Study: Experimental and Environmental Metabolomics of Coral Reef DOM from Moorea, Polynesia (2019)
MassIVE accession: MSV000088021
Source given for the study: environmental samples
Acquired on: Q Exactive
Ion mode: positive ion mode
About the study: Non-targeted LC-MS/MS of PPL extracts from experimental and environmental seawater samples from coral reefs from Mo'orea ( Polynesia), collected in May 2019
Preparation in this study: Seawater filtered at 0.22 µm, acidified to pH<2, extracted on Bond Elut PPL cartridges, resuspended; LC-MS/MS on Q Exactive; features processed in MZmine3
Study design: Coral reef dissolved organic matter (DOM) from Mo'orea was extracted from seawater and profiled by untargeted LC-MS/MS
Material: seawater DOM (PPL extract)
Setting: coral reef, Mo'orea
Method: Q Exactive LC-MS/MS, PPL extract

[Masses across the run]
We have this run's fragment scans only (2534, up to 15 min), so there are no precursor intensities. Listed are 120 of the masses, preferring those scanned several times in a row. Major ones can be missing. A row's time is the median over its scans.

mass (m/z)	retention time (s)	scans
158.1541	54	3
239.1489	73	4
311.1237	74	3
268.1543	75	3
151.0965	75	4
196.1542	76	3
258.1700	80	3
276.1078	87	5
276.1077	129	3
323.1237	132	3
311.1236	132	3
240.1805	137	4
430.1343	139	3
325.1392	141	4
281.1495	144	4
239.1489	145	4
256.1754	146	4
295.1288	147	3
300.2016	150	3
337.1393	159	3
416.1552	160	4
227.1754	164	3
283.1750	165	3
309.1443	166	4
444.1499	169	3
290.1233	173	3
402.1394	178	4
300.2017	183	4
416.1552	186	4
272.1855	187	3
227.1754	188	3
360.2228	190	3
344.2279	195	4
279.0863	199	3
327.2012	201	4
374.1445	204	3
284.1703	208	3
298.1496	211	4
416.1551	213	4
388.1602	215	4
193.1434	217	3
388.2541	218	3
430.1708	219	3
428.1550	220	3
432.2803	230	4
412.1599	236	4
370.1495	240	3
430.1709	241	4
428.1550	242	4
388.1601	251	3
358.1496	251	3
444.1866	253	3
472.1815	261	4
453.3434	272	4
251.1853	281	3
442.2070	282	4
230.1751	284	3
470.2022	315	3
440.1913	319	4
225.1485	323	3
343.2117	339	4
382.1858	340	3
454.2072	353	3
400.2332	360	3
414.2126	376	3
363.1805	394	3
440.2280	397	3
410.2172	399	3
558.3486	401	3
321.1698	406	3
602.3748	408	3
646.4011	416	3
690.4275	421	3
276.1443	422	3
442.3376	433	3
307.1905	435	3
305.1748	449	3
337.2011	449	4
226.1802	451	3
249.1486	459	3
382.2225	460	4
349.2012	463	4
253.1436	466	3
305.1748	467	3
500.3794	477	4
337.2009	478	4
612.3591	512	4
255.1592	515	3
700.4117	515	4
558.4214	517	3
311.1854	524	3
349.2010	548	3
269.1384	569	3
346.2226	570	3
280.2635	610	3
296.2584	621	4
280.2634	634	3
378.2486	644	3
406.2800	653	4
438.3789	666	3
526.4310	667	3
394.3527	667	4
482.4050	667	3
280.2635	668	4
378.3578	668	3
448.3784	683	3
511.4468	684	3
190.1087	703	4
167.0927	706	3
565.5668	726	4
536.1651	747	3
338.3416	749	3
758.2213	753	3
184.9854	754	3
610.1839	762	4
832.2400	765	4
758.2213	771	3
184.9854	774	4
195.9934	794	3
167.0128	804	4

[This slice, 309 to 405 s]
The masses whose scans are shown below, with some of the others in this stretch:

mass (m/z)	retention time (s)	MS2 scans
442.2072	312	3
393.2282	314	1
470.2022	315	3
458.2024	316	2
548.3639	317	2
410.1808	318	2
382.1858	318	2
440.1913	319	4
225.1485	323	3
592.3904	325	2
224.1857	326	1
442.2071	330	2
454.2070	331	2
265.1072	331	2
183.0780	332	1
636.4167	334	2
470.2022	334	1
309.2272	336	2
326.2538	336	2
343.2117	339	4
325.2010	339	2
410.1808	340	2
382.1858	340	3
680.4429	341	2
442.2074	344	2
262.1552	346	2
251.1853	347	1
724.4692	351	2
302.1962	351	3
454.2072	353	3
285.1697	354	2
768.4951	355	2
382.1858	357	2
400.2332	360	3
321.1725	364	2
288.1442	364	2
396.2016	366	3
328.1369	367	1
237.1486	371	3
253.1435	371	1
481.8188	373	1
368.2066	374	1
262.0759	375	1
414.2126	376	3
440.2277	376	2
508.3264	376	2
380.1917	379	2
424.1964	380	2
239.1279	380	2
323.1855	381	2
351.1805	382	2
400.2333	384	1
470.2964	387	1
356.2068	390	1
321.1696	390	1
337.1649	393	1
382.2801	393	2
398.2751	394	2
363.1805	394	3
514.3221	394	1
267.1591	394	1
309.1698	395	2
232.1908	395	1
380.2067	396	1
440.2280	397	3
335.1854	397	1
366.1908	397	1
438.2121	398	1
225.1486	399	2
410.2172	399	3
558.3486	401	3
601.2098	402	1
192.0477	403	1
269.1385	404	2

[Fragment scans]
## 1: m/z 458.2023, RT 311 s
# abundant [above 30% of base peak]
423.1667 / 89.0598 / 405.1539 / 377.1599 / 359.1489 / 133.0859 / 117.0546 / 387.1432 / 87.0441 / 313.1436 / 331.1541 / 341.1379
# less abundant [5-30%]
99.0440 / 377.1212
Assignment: C21H32NO10+; most likely C21H28O10 as [M+NH4]+. No structure assigned.
Assigned peaks: 87.0441 C4H7O2+; 89.0598 C4H9O2+; 99.0440 C5H7O2+; 117.0546 C5H9O3+; 133.0859 C6H13O3+; 313.1436 C19H21O4+; 331.1541 C19H23O5+; 341.1379 C20H21O5+; 359.1489 C20H23O6+; 377.1599 C20H25O7+; 387.1432 C21H23O7+; 405.1539 C21H25O8+ (loss of 2 H2O + NH3)

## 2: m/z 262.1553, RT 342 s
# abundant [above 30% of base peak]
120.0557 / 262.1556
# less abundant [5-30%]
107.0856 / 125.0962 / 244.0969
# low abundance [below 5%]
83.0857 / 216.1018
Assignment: Best ion formula, uncertain: C14H20N3O2+.
Assigned peaks: 107.0856 C8H11+ (loss of C6H9N3O2); 120.0557 C6H6N3+ (loss of C8H14O2); 125.0962 C8H13O+ (loss of C6H7N3O); 262.1556 C14H20N3O2+ (precursor)

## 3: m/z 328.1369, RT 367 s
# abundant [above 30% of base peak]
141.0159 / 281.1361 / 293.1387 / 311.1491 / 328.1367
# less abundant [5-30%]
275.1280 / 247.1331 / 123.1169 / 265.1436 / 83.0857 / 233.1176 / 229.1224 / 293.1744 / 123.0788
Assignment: Best ion formula, uncertain: C13H23NNaO7+. Another ion of the same compound would help confirm this.

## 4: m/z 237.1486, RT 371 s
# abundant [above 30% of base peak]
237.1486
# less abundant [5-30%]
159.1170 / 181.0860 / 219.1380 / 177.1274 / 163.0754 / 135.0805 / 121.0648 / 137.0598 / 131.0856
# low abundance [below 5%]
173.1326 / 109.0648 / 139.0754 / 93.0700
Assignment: C14H21O3+; most likely C14H20O3 as [M+H]+. No structure assigned.
Assigned peaks: 93.0700 C7H9+ (loss of C7H12O3); 109.0648 C7H9O+ (loss of C7H12O2); 121.0648 C8H9O+ (loss of C6H12O2); 131.0856 C10H11+ (loss of C4H10O3); 135.0805 C9H11O+ (loss of C5H10O2); 137.0598 C8H9O2+ (loss of C6H12O); 139.0754 C8H11O2+ (loss of C6H10O); 159.1170 C12H15+ (loss of C2H6O3); 163.0754 C10H11O2+ (loss of C4H10O); 173.1326 C13H17+ (loss of CH2O2 + H2O); 177.1274 C12H17O+ (loss of C2H4O2); 181.0860 C10H13O3+ (loss of C4H8); 219.1380 C14H19O2+ (loss of H2O); 237.1486 C14H21O3+ (precursor)

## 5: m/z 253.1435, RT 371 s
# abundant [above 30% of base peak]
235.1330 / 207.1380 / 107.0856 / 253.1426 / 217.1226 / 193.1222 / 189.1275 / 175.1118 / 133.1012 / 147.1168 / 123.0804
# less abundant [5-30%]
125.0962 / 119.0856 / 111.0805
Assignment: C14H21O4+; most likely C14H20O4 as [M+H]+. No structure assigned.
Assigned peaks: 107.0856 C8H11+ (loss of C6H10O4); 111.0805 C7H11O+ (loss of C7H10O3); 119.0856 C9H11+ (loss of C5H10O4); 123.0804 C8H11O+ (loss of C6H10O3); 125.0962 C8H13O+ (loss of C6H8O3); 133.1012 C10H13+ (loss of C4H8O4); 147.1168 C11H15+ (loss of C3H6O4); 175.1118 C12H15O+ (loss of C2H6O3); 189.1275 C13H17O+ (loss of CH2O2 + H2O); 193.1222 C12H17O2+ (loss of C2H4O2); 207.1380 C13H19O2+ (loss of CH2O2); 217.1226 C14H17O2+ (loss of 2 H2O); 235.1330 C14H19O3+ (loss of H2O); 253.1426 C14H21O4+ (precursor)

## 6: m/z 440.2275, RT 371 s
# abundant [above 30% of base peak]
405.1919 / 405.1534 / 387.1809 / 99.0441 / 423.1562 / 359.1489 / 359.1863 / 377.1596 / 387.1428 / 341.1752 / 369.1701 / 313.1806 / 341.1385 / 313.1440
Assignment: C22H34NO8+; most likely C22H30O8 as [M+NH4]+. No structure assigned.
Assigned peaks: 99.0441 C5H7O2+; 313.1440 C19H21O4+; 313.1806 C20H25O3+; 341.1385 C20H21O5+; 341.1752 C21H25O4+; 359.1489 C20H23O6+; 359.1863 C21H27O5+; 369.1701 C22H25O5+; 377.1596 C20H25O7+; 387.1809 C22H27O6+ (loss of 2 H2O + NH3); 405.1919 C22H29O7+ (loss of H2O + NH3)

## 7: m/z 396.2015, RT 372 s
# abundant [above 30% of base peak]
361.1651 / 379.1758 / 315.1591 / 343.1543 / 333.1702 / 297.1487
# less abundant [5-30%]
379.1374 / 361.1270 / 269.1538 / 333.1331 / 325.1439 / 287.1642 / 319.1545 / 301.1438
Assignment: C20H30NO7+; most likely C20H26O7 as [M+NH4]+. No structure assigned.
Assigned peaks: 269.1538 C18H21O2+; 287.1642 C18H23O3+ (loss of C2H7NO4); 297.1487 C19H21O3+; 301.1438 C18H21O4+; 315.1591 C19H23O4+; 319.1545 C18H23O5+ (loss of C2H7NO2); 325.1439 C20H21O4+; 333.1331 C18H21O6+; 333.1702 C19H25O5+ (loss of CH5NO2); 343.1543 C20H23O5+ (loss of 2 H2O + NH3); 361.1651 C20H25O6+ (loss of H2O + NH3); 379.1758 C20H27O7+ (loss of NH3)

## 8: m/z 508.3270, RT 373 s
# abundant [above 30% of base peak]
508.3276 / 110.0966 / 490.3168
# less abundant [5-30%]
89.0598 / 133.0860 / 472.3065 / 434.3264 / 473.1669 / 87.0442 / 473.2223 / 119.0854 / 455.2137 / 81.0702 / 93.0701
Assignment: Composition C28H46NO7+; not identified further.
Assigned peaks: 81.0702 C6H9+; 87.0442 C4H7O2+; 93.0701 C7H9+; 110.0966 C7H12N+; 119.0854 C9H11+; 434.3264 C26H44NO4+ (loss of C2H2O3); 472.3065 C28H42NO5+ (loss of 2 H2O); 490.3168 C28H44NO6+ (loss of H2O); 508.3276 C28H46NO7+ (precursor)

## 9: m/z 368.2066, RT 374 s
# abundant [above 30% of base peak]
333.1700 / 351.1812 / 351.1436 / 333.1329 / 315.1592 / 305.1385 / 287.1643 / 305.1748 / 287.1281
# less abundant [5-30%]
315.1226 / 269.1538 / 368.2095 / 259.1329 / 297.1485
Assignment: C19H30NO6+; most likely C19H26O6 as [M+NH4]+. No structure assigned.
Assigned peaks: 259.1329 C16H19O3+; 269.1538 C18H21O2+; 287.1281 C17H19O4+; 287.1643 C18H23O3+; 297.1485 C19H21O3+; 305.1385 C17H21O5+; 305.1748 C18H25O4+ (loss of CH5NO2); 315.1592 C19H23O4+ (loss of 2 H2O + NH3); 333.1700 C19H25O5+ (loss of H2O + NH3); 351.1812 C19H27O6+ (loss of NH3); 368.2095 C19H30NO6+ (precursor)

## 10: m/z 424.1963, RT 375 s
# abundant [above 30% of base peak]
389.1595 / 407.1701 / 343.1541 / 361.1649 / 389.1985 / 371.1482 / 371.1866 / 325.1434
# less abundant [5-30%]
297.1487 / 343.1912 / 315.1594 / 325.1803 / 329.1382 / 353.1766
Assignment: C21H30NO8+; most likely C21H26O8 as [M+NH4]+. No structure assigned.
Assigned peaks: 297.1487 C19H21O3+; 315.1594 C19H23O4+ (loss of C2H7NO4); 325.1434 C20H21O4+; 329.1382 C19H21O5+; 343.1541 C20H23O5+; 361.1649 C20H25O6+ (loss of CH5NO2); 371.1482 C21H23O6+ (loss of 2 H2O + NH3); 389.1595 C21H25O7+ (loss of H2O + NH3); 407.1701 C21H27O8+ (loss of NH3)

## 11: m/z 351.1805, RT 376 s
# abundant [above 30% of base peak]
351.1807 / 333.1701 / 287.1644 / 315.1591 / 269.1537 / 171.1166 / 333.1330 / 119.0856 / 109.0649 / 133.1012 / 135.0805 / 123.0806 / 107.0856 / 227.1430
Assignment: Composition C19H27O6+; not identified further.
Assigned peaks: 107.0856 C8H11+; 109.0649 C7H9O+; 119.0856 C9H11+; 123.0806 C8H11O+; 133.1012 C10H13+; 135.0805 C9H11O+; 171.1166 C13H15+ (loss of C6H12O6); 227.1430 C16H19O+ (loss of C3H8O5); 269.1537 C18H21O2+; 287.1644 C18H23O3+ (loss of CH2O2 + H2O); 315.1591 C19H23O4+ (loss of 2 H2O); 333.1701 C19H25O5+ (loss of H2O); 351.1807 C19H27O6+ (precursor)

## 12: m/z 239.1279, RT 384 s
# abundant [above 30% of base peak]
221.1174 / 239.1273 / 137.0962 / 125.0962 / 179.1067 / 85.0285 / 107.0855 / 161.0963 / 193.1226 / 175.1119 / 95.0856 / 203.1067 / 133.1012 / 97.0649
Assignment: C13H19O4+; most likely C13H18O4 as [M+H]+. No structure assigned.
Assigned peaks: 85.0285 C4H5O2+ (loss of C9H14O2); 95.0856 C7H11+ (loss of C6H8O4); 97.0649 C6H9O+ (loss of C7H10O3); 107.0855 C8H11+ (loss of C5H8O4); 125.0962 C8H13O+ (loss of C5H6O3); 133.1012 C10H13+ (loss of C3H6O4); 137.0962 C9H13O+ (loss of C4H6O3); 161.0963 C11H13O+ (loss of C2H6O3); 175.1119 C12H15O+ (loss of CH2O2 + H2O); 179.1067 C11H15O2+ (loss of C2H4O2); 193.1226 C12H17O2+ (loss of CH2O2); 203.1067 C13H15O2+ (loss of 2 H2O); 221.1174 C13H17O3+ (loss of H2O); 239.1273 C13H19O4+ (precursor)

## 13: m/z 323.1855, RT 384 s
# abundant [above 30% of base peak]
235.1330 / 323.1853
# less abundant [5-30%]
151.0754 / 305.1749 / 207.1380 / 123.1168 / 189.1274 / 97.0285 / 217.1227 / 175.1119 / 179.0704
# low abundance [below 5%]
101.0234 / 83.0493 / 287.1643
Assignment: Composition C18H27O5+; not identified further.
Assigned peaks: 97.0285 C5H5O2+; 101.0234 C4H5O3+; 123.1168 C9H15+; 151.0754 C9H11O2+ (loss of C9H16O3); 175.1119 C12H15O+ (loss of C6H12O4); 179.0704 C10H11O3+ (loss of C8H16O2); 189.1274 C13H17O+ (loss of C5H10O4); 207.1380 C13H19O2+ (loss of C5H8O3); 217.1227 C14H17O2+ (loss of C4H10O3); 235.1330 C14H19O3+ (loss of C4H8O2); 305.1749 C18H25O4+ (loss of H2O); 323.1853 C18H27O5+ (precursor)

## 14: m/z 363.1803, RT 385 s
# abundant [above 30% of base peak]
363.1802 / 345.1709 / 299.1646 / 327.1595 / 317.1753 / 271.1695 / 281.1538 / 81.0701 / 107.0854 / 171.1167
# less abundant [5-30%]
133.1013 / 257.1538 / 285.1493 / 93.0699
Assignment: Composition C20H27O6+; not identified further.
Assigned peaks: 81.0701 C6H9+; 93.0699 C7H9+; 107.0854 C8H11+; 133.1013 C10H13+; 171.1167 C13H15+ (loss of C7H12O6); 257.1538 C17H21O2+ (loss of C3H6O4); 271.1695 C18H23O2+ (loss of C2H4O4); 281.1538 C19H21O2+; 285.1493 C18H21O3+ (loss of C2H6O3); 299.1646 C19H23O3+ (loss of CH2O2 + H2O); 317.1753 C19H25O4+ (loss of CH2O2); 327.1595 C20H23O4+ (loss of 2 H2O); 345.1709 C20H25O5+ (loss of H2O); 363.1802 C20H27O6+ (precursor)

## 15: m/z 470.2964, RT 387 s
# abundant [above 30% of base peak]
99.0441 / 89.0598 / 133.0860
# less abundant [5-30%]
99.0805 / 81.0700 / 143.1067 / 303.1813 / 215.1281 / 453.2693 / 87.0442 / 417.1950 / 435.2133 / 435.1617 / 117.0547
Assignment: C21H44NO10+; most likely C21H40O10 as [M+NH4]+. No structure assigned.
Assigned peaks: 81.0700 C6H9+; 87.0442 C4H7O2+; 89.0598 C4H9O2+; 99.0441 C5H7O2+; 99.0805 C6H11O+; 117.0547 C5H9O3+; 133.0860 C6H13O3+; 143.1067 C8H15O2+; 215.1281 C11H19O4+; 453.2693 C21H41O10+ (loss of NH3)

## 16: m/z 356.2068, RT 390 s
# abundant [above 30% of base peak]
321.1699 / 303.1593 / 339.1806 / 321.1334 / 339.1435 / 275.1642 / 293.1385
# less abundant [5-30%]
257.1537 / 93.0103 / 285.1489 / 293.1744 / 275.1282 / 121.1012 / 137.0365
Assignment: C18H30NO6+; most likely C18H26O6 as [M+NH4]+. No structure assigned.
Assigned peaks: 121.1012 C9H13+; 257.1537 C17H21O2+; 275.1282 C16H19O4+; 275.1642 C17H23O3+; 285.1489 C18H21O3+; 293.1385 C16H21O5+; 293.1744 C17H25O4+ (loss of CH5NO2); 303.1593 C18H23O4+ (loss of 2 H2O + NH3); 321.1699 C18H25O5+ (loss of H2O + NH3); 339.1806 C18H27O6+ (loss of NH3)

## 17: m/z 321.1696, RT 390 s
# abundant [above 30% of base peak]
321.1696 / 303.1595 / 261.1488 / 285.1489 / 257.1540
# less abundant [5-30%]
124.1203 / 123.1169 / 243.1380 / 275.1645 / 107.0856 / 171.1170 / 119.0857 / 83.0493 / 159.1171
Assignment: Elutes with scan 16, and the two masses fit one molecule, C18H26O6, as [M+NH4]+ there and [M+H-H2O]+ here. So this ion is probably C18H25O5+.
Assigned peaks: 83.0493 C5H7O+; 107.0856 C8H11+; 119.0857 C9H11+; 123.1169 C9H15+ (loss of C9H10O5); 159.1171 C12H15+ (loss of C6H10O5); 171.1170 C13H15+ (loss of C5H10O5); 243.1380 C16H19O2+ (loss of C2H6O3); 257.1540 C17H21O2+ (loss of CH2O2 + H2O); 261.1488 C16H21O3+ (loss of C2H4O2); 275.1645 C17H23O3+ (loss of CH2O2); 285.1489 C18H21O3+ (loss of 2 H2O); 303.1595 C18H23O4+ (loss of H2O); 321.1696 C18H25O5+ (precursor)

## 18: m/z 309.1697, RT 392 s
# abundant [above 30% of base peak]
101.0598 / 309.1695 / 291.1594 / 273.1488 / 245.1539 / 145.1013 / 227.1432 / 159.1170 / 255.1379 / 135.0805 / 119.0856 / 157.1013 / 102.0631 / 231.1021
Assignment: C17H25O5+; most likely C17H24O5 as [M+H]+. No structure assigned.
Assigned peaks: 101.0598 C5H9O2+; 119.0856 C9H11+ (loss of C8H14O5); 135.0805 C9H11O+ (loss of C8H14O4); 145.1013 C11H13+ (loss of C6H12O5); 157.1013 C12H13+ (loss of C5H12O5); 159.1170 C12H15+ (loss of C5H10O5); 227.1432 C16H19O+; 231.1021 C14H15O3+; 245.1539 C16H21O2+ (loss of CH2O2 + H2O); 255.1379 C17H19O2+ (loss of 3 H2O); 273.1488 C17H21O3+ (loss of 2 H2O); 291.1594 C17H23O4+ (loss of H2O); 309.1695 C17H25O5+ (precursor)

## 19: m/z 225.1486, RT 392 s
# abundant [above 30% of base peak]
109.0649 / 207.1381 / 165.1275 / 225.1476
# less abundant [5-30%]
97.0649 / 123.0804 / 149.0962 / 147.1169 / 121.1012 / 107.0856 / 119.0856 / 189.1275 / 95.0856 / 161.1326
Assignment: C13H21O3+; most likely C13H20O3 as [M+H]+. No structure assigned.
Assigned peaks: 95.0856 C7H11+ (loss of C6H10O3); 97.0649 C6H9O+ (loss of C7H12O2); 107.0856 C8H11+ (loss of C5H10O3); 109.0649 C7H9O+ (loss of C6H12O2); 119.0856 C9H11+ (loss of C4H10O3); 121.1012 C9H13+ (loss of C4H8O3); 123.0804 C8H11O+ (loss of C5H10O2); 147.1169 C11H15+ (loss of C2H6O3); 149.0962 C10H13O+ (loss of C3H8O2); 161.1326 C12H17+ (loss of CH2O2 + H2O); 165.1275 C11H17O+ (loss of C2H4O2); 189.1275 C13H17O+ (loss of 2 H2O); 207.1381 C13H19O2+ (loss of H2O); 225.1476 C13H21O3+ (precursor)

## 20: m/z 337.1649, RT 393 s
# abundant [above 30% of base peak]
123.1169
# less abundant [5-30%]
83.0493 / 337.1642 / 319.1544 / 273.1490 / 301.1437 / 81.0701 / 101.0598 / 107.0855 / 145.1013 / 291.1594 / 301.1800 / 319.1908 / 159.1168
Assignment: Composition C18H25O6+; not identified further.
Assigned peaks: 81.0701 C6H9+; 83.0493 C5H7O+; 101.0598 C5H9O2+; 107.0855 C8H11+; 123.1169 C9H15+; 145.1013 C11H13+ (loss of C7H12O6); 159.1168 C12H15+ (loss of C6H10O6); 273.1490 C17H21O3+ (loss of CH2O2 + H2O); 291.1594 C17H23O4+ (loss of CH2O2); 301.1437 C18H21O4+ (loss of 2 H2O); 319.1544 C18H23O5+ (loss of H2O); 337.1642 C18H25O6+ (precursor)

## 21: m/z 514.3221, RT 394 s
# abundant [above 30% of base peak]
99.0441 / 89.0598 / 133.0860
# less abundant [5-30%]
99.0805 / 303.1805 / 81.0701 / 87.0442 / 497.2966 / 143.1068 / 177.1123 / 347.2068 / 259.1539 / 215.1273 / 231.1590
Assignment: C23H48NO11+; most likely C23H44O11 as [M+NH4]+. No structure assigned.
Assigned peaks: 81.0701 C6H9+; 87.0442 C4H7O2+; 89.0598 C4H9O2+; 99.0441 C5H7O2+; 99.0805 C6H11O+; 133.0860 C6H13O3+; 143.1068 C8H15O2+; 177.1123 C8H17O4+; 215.1273 C11H19O4+; 231.1590 C12H23O4+; 259.1539 C13H23O5+; 497.2966 C23H45O11+ (loss of NH3)

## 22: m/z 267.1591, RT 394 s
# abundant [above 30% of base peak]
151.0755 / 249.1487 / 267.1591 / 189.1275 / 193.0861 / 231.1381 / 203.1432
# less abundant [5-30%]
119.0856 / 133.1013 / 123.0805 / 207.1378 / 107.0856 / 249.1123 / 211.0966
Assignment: Composition C15H23O4+; not identified further.
Assigned peaks: 107.0856 C8H11+ (loss of C7H12O4); 119.0856 C9H11+ (loss of C6H12O4); 123.0805 C8H11O+ (loss of C7H12O3); 133.1013 C10H13+ (loss of C5H10O4); 151.0755 C9H11O2+ (loss of C6H12O2); 189.1275 C13H17O+ (loss of C2H6O3); 193.0861 C11H13O3+ (loss of C4H10O); 203.1432 C14H19O+ (loss of CH2O2 + H2O); 207.1378 C13H19O2+ (loss of C2H4O2); 211.0966 C11H15O4+ (loss of C4H8); 231.1381 C15H19O2+ (loss of 2 H2O); 249.1487 C15H21O3+ (loss of H2O); 267.1591 C15H23O4+ (precursor)

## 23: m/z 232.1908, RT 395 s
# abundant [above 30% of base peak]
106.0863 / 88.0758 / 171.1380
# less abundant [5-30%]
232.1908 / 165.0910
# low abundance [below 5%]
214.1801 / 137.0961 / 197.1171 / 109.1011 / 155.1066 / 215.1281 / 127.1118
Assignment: Composition C12H26NO3+; not identified further. Class: Fatty Acyls.
Assigned peaks: 88.0758 C4H10NO+ (loss of C8H16O2); 106.0863 C4H12NO2+ (loss of C8H14O); 171.1380 C10H19O2+ (loss of C2H7NO); 214.1801 C12H24NO2+ (loss of H2O); 232.1908 C12H26NO3+ (precursor)

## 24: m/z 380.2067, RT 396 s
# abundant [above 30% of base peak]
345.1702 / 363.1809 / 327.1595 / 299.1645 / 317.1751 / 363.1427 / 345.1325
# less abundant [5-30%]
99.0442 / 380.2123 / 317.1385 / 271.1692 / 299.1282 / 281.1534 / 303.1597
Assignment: C20H30NO6+; most likely C20H26O6 as [M+NH4]+. No structure assigned.
Assigned peaks: 99.0442 C5H7O2+; 271.1692 C18H23O2+ (loss of C2H7NO4); 281.1534 C19H21O2+; 299.1282 C18H19O4+; 299.1645 C19H23O3+; 303.1597 C18H23O4+ (loss of C2H7NO2); 317.1385 C18H21O5+; 317.1751 C19H25O4+ (loss of CH5NO2); 327.1595 C20H23O4+ (loss of 2 H2O + NH3); 345.1702 C20H25O5+ (loss of H2O + NH3); 363.1809 C20H27O6+ (loss of NH3)

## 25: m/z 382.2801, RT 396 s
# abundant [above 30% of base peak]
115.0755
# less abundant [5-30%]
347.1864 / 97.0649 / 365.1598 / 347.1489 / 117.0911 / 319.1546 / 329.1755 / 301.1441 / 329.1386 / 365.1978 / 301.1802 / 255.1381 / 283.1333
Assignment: C18H40NO7+; most likely C18H36O7 as [M+NH4]+. No structure assigned.
Assigned peaks: 97.0649 C6H9O+; 115.0755 C6H11O2+; 117.0911 C6H13O2+

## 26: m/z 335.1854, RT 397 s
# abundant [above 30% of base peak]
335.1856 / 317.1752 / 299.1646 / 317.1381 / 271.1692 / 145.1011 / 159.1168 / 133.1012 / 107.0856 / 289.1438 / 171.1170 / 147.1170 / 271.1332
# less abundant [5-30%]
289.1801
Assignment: Composition C19H27O5+; not identified further.
Assigned peaks: 107.0856 C8H11+; 133.1012 C10H13+; 145.1011 C11H13+ (loss of C8H14O5); 147.1170 C11H15+ (loss of C8H12O5); 159.1168 C12H15+ (loss of C7H12O5); 171.1170 C13H15+ (loss of C6H12O5); 271.1332 C17H19O3+; 271.1692 C18H23O2+ (loss of CH2O2 + H2O); 289.1438 C17H21O4+ (loss of C2H6O); 289.1801 C18H25O3+ (loss of CH2O2); 299.1646 C19H23O3+ (loss of 2 H2O); 317.1752 C19H25O4+ (loss of H2O); 335.1856 C19H27O5+ (precursor)

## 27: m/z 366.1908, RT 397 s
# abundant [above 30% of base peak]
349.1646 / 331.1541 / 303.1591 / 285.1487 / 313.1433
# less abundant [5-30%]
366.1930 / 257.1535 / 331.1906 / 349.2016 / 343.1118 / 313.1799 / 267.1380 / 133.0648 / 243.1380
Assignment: C19H28NO6+; most likely C19H24O6 as [M+NH4]+. No structure assigned.
Assigned peaks: 133.0648 C9H9O+; 243.1380 C16H19O2+ (loss of C3H9NO4); 257.1535 C17H21O2+ (loss of C2H7NO4); 267.1380 C18H19O2+; 285.1487 C18H21O3+; 303.1591 C18H23O4+ (loss of CH5NO2); 313.1433 C19H21O4+ (loss of 2 H2O + NH3); 331.1541 C19H23O5+ (loss of H2O + NH3); 349.1646 C19H25O6+ (loss of NH3); 366.1930 C19H28NO6+ (precursor)

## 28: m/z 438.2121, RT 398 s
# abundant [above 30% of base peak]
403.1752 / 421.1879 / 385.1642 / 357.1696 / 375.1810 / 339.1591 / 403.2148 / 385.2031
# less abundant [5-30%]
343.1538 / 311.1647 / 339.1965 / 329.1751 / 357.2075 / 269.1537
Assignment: C22H32NO8+; most likely C22H28O8 as [M+NH4]+. No structure assigned.
Assigned peaks: 269.1537 C18H21O2+ (loss of C4H11NO6); 311.1647 C20H23O3+; 329.1751 C20H25O4+ (loss of C2H7NO4); 339.1591 C21H23O4+; 343.1538 C20H23O5+; 357.1696 C21H25O5+; 375.1810 C21H27O6+ (loss of CH5NO2); 385.1642 C22H25O6+ (loss of 2 H2O + NH3); 403.1752 C22H27O7+ (loss of H2O + NH3)

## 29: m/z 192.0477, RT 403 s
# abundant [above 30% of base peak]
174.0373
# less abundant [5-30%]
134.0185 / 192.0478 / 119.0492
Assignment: C10H10NOS+; most likely C10H9NOS as [M+H]+. No structure assigned.
Assigned peaks: 119.0492 C8H7O+ (loss of C2H3NS); 134.0185 C8H6S+•; 174.0373 C10H8NS+ (loss of H2O); 192.0478 C10H10NOS+ (precursor)

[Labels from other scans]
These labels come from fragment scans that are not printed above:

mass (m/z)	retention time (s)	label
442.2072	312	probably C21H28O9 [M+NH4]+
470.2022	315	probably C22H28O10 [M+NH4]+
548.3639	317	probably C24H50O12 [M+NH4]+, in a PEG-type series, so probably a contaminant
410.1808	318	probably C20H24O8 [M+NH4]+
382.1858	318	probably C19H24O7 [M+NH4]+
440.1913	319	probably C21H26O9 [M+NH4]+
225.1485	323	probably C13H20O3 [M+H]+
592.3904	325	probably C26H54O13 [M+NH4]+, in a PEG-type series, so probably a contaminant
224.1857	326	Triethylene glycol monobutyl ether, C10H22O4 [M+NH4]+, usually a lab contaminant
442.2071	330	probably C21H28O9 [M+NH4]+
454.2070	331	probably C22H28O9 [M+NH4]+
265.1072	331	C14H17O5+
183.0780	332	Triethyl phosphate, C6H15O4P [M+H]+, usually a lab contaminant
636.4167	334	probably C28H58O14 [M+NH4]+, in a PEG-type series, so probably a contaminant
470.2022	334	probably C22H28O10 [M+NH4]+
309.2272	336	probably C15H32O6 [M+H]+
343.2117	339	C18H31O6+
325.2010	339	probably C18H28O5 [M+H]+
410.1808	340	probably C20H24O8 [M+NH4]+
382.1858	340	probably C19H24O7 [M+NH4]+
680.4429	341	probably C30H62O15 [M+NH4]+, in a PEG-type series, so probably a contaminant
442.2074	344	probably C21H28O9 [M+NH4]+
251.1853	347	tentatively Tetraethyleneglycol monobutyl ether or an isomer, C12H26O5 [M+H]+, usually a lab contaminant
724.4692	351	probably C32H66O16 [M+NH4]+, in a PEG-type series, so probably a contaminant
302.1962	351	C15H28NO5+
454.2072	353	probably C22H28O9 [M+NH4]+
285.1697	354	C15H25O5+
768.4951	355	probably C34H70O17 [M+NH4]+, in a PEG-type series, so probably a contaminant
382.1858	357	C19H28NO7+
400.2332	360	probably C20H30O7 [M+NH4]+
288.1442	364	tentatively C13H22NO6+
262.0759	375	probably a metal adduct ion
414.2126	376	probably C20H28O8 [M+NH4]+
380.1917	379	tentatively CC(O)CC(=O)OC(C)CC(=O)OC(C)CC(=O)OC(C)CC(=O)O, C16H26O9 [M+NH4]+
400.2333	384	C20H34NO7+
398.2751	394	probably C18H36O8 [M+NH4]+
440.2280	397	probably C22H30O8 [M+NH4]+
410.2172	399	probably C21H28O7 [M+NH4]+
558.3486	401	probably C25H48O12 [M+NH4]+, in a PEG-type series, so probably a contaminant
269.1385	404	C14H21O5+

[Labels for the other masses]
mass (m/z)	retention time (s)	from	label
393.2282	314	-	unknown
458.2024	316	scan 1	probably C21H28O10 [M+NH4]+
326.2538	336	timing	probably [M+NH4]+ of the molecule that gives 309.2272 (C15H32O6)
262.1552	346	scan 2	tentatively C14H20N3O2+
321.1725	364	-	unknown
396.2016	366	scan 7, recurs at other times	probably C20H26O7 [M+NH4]+ (perhaps background, or a peak's tail)
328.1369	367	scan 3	tentatively C13H23NNaO7+
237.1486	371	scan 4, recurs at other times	probably C14H20O3 [M+H]+ (perhaps background, or a peak's tail)
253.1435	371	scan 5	probably C14H20O4 [M+H]+
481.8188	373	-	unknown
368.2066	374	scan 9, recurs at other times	probably C19H26O6 [M+NH4]+ (perhaps background, or a peak's tail)
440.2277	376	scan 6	probably C22H30O8 [M+NH4]+
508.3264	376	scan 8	C28H46NO7+
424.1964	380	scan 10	probably C21H26O8 [M+NH4]+
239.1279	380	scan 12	probably C13H18O4 [M+H]+
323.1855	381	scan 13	C18H27O5+
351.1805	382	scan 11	C19H27O6+
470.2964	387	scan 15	probably C21H40O10 [M+NH4]+, in a PEG-type series, so probably a contaminant
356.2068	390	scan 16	probably C18H26O6 [M+NH4]+
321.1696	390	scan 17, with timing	probably [M+H-H2O]+ of the molecule that gives 356.2068 (C18H26O6)
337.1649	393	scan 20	C18H25O6+
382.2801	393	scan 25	probably C18H36O7 [M+NH4]+
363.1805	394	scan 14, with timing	probably [M+H]+ of the molecule that gives 380.2067 (C20H26O6)
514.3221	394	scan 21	probably C23H44O11 [M+NH4]+, in a PEG-type series, so probably a contaminant
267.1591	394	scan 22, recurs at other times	C15H23O4+ (perhaps background, or a peak's tail)
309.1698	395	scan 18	probably C17H24O5 [M+H]+
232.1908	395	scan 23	C12H26NO3+
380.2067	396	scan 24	probably C20H26O6 [M+NH4]+
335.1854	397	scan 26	C19H27O5+
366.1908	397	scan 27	probably C19H24O6 [M+NH4]+
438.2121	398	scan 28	probably C22H28O8 [M+NH4]+
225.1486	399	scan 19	probably C13H20O3 [M+H]+
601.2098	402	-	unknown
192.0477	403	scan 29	probably C10H9NOS [M+H]+

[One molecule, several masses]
- At 336 s, 2 masses probably come from one molecule, C15H32O6: 309.2272 [M+H]+ and 326.2538 [M+NH4]+.
- At 390 s, 2 masses probably come from one molecule, C18H26O6: 356.2068 [M+NH4]+ and 321.1696 [M+H-H2O]+.
- At 396 s, 2 masses probably come from one molecule, C20H26O6: 380.2067 [M+NH4]+ and 363.1805 [M+H]+.